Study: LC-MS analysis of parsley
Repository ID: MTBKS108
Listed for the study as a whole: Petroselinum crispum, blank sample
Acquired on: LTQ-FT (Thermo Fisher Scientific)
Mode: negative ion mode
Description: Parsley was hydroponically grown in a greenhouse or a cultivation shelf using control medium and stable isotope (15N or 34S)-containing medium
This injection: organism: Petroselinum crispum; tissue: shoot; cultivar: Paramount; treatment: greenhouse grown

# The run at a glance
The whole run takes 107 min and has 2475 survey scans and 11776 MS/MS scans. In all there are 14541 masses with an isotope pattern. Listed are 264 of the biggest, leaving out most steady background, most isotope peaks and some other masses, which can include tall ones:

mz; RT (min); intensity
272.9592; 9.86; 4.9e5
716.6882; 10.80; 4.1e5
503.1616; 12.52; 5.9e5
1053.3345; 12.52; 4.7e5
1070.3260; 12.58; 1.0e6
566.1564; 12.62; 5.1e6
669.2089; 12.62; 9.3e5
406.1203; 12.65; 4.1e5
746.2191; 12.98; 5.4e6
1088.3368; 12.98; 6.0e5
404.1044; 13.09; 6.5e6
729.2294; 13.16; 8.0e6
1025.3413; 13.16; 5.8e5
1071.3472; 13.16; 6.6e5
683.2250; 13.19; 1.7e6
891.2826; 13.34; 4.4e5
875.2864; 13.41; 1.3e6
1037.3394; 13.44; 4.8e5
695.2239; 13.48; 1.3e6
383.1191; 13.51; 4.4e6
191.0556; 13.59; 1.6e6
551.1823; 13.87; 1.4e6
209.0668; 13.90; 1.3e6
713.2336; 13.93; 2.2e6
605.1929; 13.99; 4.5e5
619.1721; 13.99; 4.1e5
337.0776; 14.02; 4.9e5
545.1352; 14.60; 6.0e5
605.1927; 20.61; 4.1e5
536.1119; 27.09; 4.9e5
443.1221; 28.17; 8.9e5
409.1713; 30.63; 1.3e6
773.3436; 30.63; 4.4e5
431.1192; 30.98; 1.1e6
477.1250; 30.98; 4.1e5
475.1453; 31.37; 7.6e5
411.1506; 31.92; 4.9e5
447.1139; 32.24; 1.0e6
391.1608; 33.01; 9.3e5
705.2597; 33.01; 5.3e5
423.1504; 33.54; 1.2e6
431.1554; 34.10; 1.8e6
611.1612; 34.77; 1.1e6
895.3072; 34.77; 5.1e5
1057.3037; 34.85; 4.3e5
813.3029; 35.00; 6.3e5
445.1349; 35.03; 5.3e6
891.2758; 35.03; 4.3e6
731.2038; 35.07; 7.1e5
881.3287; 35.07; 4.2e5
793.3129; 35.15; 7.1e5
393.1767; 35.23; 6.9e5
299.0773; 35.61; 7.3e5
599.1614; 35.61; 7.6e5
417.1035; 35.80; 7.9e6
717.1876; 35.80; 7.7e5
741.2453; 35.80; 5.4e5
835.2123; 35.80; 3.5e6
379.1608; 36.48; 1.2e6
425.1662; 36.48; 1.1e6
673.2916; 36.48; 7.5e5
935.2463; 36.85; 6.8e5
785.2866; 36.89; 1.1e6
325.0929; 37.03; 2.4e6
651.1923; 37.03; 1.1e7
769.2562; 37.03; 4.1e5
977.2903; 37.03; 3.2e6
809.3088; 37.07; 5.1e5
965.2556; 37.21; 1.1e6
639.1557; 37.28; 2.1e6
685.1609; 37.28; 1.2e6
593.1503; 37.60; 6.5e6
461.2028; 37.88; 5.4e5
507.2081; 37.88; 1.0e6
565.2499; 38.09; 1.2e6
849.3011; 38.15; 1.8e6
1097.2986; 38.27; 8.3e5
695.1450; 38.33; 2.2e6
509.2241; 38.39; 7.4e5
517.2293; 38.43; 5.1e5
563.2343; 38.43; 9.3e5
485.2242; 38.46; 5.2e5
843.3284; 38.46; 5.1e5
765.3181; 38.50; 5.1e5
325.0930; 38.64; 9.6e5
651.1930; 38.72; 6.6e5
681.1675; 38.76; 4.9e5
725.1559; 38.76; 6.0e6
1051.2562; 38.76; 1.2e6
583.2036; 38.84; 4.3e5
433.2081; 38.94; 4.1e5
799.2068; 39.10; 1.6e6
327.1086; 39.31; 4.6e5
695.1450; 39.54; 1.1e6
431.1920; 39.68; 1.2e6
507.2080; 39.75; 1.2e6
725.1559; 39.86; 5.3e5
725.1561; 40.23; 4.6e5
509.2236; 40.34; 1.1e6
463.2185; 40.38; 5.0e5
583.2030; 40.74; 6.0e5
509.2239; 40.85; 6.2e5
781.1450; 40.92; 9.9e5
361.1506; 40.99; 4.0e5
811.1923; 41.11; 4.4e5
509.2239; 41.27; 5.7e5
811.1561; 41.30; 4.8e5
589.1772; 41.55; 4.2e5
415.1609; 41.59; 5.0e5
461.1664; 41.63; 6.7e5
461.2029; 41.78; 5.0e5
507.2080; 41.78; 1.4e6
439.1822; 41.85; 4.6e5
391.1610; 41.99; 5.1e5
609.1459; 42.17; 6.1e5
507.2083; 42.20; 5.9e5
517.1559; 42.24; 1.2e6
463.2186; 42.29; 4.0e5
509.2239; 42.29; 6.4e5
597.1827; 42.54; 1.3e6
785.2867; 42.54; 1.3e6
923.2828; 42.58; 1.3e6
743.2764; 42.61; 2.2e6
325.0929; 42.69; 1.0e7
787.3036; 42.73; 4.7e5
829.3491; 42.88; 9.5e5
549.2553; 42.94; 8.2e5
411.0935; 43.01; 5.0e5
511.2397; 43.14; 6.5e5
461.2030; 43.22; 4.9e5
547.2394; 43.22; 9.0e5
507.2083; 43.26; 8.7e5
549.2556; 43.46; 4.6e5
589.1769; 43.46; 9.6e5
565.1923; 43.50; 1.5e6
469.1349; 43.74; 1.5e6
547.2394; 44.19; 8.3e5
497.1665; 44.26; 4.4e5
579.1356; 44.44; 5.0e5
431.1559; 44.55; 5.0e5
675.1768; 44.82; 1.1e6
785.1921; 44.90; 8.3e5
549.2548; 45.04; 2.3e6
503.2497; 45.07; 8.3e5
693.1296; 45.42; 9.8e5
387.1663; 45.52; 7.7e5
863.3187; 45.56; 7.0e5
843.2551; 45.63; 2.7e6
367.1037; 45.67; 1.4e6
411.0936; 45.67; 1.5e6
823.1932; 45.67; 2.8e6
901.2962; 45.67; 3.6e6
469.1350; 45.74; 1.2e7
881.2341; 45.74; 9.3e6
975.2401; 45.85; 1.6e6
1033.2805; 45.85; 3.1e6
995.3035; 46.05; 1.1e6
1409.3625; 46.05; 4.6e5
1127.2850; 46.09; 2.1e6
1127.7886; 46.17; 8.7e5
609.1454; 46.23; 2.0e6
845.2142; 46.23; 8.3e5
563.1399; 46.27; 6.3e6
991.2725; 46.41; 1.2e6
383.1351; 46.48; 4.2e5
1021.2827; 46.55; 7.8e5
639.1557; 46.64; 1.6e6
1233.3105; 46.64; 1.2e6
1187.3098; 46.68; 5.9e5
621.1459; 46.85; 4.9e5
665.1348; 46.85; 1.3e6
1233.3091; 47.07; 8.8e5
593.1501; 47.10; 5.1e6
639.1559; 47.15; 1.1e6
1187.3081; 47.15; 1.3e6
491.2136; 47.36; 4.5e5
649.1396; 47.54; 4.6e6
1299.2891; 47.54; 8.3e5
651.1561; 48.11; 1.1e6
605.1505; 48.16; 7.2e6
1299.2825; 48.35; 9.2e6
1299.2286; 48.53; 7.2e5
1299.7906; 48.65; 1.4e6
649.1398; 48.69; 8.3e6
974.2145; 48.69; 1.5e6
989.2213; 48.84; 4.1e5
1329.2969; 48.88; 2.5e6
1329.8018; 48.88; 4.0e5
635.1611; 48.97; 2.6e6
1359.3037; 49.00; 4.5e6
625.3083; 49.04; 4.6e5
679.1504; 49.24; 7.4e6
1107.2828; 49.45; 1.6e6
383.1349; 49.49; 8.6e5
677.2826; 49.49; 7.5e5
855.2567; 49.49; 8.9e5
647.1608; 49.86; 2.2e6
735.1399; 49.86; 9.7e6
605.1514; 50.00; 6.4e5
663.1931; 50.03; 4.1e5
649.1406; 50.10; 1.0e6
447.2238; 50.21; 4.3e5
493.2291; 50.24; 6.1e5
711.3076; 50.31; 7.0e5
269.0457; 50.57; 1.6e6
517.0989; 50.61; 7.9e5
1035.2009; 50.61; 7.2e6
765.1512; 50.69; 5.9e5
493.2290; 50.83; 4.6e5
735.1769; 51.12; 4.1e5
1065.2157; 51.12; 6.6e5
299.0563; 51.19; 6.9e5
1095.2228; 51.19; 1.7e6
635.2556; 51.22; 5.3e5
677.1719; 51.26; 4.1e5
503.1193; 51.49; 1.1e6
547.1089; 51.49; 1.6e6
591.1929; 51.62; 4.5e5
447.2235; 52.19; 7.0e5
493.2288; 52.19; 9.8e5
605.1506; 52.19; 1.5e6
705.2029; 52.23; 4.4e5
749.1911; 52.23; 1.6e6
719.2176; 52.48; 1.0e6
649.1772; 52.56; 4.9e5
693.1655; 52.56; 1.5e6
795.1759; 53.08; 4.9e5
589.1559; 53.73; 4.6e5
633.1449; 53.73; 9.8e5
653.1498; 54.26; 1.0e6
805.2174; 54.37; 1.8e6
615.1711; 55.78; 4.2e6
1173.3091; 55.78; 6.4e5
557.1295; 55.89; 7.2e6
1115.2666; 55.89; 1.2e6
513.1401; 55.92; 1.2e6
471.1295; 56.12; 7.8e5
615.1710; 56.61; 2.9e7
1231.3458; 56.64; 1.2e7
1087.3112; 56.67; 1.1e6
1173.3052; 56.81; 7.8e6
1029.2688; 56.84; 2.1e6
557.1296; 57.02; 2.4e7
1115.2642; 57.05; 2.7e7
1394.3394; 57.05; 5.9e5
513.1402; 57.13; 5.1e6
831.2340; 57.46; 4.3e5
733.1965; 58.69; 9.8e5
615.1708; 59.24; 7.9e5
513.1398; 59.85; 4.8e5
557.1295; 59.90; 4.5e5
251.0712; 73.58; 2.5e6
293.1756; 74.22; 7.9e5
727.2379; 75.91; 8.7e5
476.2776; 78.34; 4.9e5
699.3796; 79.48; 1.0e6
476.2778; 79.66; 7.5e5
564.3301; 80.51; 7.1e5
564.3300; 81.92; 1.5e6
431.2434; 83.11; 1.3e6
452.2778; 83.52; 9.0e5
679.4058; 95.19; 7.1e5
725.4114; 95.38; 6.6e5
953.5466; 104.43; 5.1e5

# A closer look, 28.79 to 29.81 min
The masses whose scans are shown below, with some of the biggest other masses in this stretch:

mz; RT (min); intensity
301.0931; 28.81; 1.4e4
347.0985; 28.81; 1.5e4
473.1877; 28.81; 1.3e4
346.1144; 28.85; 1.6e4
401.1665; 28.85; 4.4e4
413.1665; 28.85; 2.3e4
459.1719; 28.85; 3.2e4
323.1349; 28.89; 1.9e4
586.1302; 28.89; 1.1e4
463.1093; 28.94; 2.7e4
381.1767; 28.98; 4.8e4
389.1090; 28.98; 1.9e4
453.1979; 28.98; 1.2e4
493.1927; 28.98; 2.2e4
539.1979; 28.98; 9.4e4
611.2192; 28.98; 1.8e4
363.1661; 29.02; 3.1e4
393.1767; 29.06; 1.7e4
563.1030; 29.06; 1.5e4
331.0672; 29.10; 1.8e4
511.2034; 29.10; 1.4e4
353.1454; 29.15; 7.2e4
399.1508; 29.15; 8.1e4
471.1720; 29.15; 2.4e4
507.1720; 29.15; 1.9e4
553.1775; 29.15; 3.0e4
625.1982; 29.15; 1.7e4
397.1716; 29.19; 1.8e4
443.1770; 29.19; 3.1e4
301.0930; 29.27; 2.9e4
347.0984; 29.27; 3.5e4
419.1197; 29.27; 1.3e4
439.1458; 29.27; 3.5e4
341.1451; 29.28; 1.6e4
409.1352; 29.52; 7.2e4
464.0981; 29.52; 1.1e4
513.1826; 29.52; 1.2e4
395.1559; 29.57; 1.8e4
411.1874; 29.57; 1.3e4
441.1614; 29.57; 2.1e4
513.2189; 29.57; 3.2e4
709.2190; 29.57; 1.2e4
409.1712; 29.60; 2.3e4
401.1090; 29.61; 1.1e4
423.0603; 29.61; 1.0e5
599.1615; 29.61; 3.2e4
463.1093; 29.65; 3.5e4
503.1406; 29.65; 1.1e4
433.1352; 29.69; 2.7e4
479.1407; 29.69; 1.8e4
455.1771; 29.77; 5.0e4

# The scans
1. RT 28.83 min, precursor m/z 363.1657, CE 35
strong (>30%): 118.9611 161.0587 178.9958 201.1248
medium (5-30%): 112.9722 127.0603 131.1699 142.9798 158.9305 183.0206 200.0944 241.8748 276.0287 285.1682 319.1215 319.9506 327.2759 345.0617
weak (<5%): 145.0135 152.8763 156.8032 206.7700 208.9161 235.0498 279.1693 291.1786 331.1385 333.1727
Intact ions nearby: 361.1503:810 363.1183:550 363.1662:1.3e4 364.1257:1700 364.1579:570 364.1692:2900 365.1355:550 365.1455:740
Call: Best ion formula, uncertain: C16H27O9-. This ion alone may not settle the call. Much of the strong signal is not assigned to this ion.

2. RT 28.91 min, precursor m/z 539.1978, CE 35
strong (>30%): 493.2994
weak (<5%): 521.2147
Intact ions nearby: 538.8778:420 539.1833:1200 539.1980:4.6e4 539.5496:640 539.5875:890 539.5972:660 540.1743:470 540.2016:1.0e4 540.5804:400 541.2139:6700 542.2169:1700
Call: Best ion formula, uncertain: C22H35O15-. This scan alone may not settle the call. Much of the strong signal is not assigned to this ion.

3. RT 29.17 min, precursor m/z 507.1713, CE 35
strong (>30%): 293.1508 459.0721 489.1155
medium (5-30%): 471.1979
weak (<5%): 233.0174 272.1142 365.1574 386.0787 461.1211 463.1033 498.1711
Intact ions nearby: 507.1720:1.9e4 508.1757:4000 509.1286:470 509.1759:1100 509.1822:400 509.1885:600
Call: Best ion formula, uncertain: C19H30F3O12-. This ion alone may not settle the call. Much of the strong signal is not assigned to this ion.

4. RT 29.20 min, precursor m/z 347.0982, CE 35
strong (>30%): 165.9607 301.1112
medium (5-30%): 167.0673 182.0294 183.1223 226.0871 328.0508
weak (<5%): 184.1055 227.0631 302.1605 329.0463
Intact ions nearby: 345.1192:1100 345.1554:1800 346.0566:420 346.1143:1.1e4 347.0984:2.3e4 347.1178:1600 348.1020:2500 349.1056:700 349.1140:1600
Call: Best ion formula, uncertain: C14H19O10-. This ion alone may not settle the call. Much of the strong signal is not assigned to this ion.

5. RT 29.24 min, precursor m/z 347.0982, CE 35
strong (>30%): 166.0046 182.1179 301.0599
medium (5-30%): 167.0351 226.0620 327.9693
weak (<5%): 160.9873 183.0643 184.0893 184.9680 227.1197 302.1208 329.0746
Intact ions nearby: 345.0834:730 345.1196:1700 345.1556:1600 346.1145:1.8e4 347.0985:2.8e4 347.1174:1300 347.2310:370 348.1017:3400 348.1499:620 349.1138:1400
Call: Best ion formula, uncertain: C14H19O10-. This ion alone may not settle the call. Much of the strong signal is not assigned to this ion.

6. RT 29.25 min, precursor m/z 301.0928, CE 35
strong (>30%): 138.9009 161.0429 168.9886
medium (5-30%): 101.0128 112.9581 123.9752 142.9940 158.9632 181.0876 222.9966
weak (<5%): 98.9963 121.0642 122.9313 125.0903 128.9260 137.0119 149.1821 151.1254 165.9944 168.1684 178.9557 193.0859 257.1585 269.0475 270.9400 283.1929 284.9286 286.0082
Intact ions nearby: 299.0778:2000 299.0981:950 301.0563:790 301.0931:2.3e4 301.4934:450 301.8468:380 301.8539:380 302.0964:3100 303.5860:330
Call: Best ion formula, uncertain: C13H17O8-. Much of the strong signal is not assigned to this ion.

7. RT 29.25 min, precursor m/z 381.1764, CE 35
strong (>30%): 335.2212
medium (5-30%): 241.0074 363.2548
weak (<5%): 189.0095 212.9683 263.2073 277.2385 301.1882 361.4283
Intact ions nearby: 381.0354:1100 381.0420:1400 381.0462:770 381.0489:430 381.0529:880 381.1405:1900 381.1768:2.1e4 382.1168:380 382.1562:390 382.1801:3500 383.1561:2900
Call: Best ion formula, uncertain: C16H29O10-. This scan alone may not settle the call. Much of the strong signal is not assigned to this ion.

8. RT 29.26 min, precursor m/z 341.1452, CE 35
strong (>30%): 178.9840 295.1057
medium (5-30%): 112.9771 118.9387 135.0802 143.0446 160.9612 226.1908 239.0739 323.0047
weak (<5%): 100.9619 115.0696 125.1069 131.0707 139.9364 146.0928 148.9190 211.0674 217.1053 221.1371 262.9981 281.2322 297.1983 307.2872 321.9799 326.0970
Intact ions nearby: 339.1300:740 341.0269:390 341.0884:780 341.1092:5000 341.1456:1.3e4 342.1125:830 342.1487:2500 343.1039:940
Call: Best ion formula, uncertain: C13H25O10-. This ion alone may not settle the call.

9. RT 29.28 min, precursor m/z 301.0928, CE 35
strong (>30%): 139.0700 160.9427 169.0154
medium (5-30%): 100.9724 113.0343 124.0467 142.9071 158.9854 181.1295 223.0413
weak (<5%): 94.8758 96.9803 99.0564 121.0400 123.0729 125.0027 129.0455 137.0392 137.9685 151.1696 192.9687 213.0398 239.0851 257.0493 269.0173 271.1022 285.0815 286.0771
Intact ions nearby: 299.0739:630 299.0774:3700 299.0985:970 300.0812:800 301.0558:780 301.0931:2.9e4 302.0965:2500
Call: Best ion formula, uncertain: C13H17O8-. This scan alone may not settle the call. Much of the strong signal is not assigned to this ion.

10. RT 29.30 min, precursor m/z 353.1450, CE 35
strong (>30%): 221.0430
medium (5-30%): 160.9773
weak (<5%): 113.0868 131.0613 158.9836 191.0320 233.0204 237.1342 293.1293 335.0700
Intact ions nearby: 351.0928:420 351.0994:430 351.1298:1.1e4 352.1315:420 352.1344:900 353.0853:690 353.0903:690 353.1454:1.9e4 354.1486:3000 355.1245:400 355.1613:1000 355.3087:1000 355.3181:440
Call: Best ion formula, uncertain: C14H25O10-. This scan alone may not settle the call. Much of the strong signal is not assigned to this ion.

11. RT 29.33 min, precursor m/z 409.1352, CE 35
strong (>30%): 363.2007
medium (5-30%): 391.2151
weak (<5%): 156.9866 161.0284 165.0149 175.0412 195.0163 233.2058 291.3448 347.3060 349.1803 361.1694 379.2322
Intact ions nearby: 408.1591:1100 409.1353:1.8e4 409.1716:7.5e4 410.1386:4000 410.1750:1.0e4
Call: Best ion formula, uncertain: C16H25O12-. This ion alone may not settle the call. Much of the strong signal is not assigned to this ion. The spectrum may be mixed.

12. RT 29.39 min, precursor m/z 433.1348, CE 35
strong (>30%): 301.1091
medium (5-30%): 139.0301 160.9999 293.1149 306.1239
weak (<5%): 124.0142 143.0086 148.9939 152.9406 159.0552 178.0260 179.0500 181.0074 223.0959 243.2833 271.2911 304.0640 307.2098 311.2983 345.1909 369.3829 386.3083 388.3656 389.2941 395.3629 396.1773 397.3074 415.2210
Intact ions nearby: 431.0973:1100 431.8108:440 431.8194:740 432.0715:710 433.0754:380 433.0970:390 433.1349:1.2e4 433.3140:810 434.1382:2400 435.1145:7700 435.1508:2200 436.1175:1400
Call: Best ion formula, uncertain: C18H25O12-. This scan alone may not settle the call.
Fragment ions: 301.1091 C17H17O5-

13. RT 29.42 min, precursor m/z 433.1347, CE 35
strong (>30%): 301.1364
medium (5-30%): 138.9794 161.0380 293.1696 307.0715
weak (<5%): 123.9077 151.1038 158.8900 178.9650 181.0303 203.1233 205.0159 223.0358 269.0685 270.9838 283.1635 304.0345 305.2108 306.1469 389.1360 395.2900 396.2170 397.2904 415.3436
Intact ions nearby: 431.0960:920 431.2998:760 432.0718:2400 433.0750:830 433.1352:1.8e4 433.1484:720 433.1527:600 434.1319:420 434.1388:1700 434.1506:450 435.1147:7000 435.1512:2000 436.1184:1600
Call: Best ion formula, uncertain: C18H25O12-. This scan alone may not settle the call. Much of the strong signal is not assigned to this ion.

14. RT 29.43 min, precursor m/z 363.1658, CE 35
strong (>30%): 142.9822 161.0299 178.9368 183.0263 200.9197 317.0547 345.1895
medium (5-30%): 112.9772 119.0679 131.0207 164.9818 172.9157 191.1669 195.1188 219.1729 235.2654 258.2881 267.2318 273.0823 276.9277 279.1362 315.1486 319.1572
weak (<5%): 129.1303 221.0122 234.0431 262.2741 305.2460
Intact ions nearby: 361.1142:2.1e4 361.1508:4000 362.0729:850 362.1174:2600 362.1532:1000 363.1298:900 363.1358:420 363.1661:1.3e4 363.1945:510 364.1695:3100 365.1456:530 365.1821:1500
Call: Best ion formula, uncertain: C16H27O9-. This ion alone may not settle the call. Much of the strong signal is not assigned to this ion.

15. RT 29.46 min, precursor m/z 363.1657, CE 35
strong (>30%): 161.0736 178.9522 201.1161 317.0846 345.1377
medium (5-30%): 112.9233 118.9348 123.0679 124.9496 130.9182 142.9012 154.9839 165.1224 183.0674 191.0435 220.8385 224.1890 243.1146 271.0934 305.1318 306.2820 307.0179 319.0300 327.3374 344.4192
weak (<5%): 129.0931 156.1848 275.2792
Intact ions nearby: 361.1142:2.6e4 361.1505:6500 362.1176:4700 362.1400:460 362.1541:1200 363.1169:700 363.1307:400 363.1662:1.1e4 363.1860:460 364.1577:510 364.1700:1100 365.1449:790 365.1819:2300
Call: Best ion formula, uncertain: C16H27O9-. This ion alone may not settle the call. Much of the strong signal is not assigned to this ion.

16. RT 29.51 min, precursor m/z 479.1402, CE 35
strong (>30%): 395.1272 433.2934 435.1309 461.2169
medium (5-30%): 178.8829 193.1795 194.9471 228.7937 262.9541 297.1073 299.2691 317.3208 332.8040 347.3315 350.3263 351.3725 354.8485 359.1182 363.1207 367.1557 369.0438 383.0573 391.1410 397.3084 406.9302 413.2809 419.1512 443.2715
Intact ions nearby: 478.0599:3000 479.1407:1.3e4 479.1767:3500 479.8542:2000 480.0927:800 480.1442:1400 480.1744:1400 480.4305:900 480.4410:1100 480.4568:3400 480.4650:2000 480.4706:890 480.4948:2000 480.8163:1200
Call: Best ion formula, uncertain: C19H27O14-. This ion alone may not settle the call. Much of the strong signal is not assigned to this ion.

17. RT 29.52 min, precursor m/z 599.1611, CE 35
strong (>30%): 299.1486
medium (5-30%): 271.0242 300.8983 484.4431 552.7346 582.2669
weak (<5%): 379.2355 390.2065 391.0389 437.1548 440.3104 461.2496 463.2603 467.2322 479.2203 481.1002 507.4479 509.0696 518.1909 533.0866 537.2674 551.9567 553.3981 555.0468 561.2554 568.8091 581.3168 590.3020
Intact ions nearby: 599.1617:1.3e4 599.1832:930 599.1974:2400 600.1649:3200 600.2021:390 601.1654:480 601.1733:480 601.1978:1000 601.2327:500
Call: Best ion formula, uncertain: C26H31O16-.

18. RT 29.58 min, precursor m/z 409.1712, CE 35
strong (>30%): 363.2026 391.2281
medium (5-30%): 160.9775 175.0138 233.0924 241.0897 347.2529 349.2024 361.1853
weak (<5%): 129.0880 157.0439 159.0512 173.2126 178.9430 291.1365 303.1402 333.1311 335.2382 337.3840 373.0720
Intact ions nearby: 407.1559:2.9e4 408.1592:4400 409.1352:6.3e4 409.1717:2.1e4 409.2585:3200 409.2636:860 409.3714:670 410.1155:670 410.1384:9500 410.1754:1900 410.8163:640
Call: Best ion formula, uncertain: C17H29O11-. This scan alone may not settle the call. Much of the strong signal is not assigned to this ion. The spectrum may be mixed.

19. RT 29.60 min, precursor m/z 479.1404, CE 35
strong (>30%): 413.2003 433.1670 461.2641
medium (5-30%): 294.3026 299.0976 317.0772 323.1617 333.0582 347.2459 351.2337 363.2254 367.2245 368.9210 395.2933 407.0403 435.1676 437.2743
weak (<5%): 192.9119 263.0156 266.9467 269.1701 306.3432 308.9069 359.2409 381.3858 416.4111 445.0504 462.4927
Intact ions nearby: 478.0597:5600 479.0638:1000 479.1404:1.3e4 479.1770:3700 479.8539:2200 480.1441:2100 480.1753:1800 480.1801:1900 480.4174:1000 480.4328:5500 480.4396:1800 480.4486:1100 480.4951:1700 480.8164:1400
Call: Best ion formula, uncertain: C19H27O14-. This ion alone may not settle the call. Much of the strong signal is not assigned to this ion.

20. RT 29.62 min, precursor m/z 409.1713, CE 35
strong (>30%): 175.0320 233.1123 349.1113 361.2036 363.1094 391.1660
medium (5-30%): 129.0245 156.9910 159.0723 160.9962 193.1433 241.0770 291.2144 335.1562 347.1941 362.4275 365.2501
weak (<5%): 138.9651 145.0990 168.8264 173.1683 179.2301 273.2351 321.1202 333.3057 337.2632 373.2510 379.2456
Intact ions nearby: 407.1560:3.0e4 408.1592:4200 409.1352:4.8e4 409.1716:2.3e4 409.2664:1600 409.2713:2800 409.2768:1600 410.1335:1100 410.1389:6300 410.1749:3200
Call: Best ion formula, uncertain: C17H29O11-. This scan alone may not settle the call. Much of the strong signal is not assigned to this ion. The spectrum may be mixed.

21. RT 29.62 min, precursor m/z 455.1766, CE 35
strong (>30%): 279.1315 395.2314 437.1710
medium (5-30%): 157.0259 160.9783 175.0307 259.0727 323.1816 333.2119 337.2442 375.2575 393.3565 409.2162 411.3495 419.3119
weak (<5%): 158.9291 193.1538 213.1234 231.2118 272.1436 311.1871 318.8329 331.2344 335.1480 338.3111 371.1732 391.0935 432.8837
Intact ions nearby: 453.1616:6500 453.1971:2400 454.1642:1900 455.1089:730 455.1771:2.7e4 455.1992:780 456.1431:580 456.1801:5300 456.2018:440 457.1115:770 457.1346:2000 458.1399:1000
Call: Best ion formula, uncertain: C18H31O13-. This scan alone may not settle the call.

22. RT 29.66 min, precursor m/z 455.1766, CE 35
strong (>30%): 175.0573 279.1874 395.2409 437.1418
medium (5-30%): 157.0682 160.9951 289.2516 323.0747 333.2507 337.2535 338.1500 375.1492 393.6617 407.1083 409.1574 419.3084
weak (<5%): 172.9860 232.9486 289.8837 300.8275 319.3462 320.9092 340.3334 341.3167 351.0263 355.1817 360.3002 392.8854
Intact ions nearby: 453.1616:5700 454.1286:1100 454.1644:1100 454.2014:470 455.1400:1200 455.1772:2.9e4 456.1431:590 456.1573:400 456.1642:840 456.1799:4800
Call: Best ion formula, uncertain: C18H31O13-. This scan alone may not settle the call. Much of the strong signal is not assigned to this ion.

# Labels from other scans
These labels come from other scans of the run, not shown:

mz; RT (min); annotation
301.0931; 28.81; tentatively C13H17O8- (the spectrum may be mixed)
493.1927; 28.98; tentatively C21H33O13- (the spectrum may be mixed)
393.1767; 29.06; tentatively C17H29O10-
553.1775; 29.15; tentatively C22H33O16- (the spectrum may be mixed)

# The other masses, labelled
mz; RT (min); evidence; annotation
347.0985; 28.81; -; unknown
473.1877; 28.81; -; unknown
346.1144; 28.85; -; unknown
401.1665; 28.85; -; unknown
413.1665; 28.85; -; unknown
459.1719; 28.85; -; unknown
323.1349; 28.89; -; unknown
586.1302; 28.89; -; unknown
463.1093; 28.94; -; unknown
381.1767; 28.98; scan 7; tentatively C16H29O10- (the spectrum may be mixed)
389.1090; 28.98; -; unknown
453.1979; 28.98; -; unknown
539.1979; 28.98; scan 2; tentatively C22H35O15- (the spectrum may be mixed)
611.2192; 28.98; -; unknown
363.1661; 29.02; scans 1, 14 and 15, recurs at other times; tentatively C16H27O9- (the spectrum may be mixed) (perhaps background, or a peak's tail)
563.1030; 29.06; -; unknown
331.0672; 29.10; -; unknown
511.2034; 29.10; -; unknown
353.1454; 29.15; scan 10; tentatively C14H25O10- (the spectrum may be mixed)
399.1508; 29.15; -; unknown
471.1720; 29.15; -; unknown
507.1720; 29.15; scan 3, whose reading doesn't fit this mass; unknown
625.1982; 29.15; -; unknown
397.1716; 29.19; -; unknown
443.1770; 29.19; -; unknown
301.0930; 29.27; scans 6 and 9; tentatively C13H17O8- (the spectrum may be mixed)
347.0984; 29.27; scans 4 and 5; tentatively C14H19O10- (the spectrum may be mixed)
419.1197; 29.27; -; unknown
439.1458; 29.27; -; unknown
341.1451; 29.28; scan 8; tentatively C13H25O10-
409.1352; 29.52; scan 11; tentatively C16H25O12- (the spectrum may be mixed)
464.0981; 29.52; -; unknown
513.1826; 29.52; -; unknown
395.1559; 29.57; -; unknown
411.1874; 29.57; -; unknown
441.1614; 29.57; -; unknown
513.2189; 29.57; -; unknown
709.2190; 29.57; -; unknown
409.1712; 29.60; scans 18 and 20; tentatively C17H29O11- (the spectrum may be mixed)
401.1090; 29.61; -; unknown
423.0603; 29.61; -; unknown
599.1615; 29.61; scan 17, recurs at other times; tentatively C26H31O16- (perhaps background, or a peak's tail)
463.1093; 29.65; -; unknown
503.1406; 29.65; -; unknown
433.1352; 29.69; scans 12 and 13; tentatively C18H25O12-
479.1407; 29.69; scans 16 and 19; tentatively C19H27O14- (the spectrum may be mixed)
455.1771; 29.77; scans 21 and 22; tentatively C18H31O13-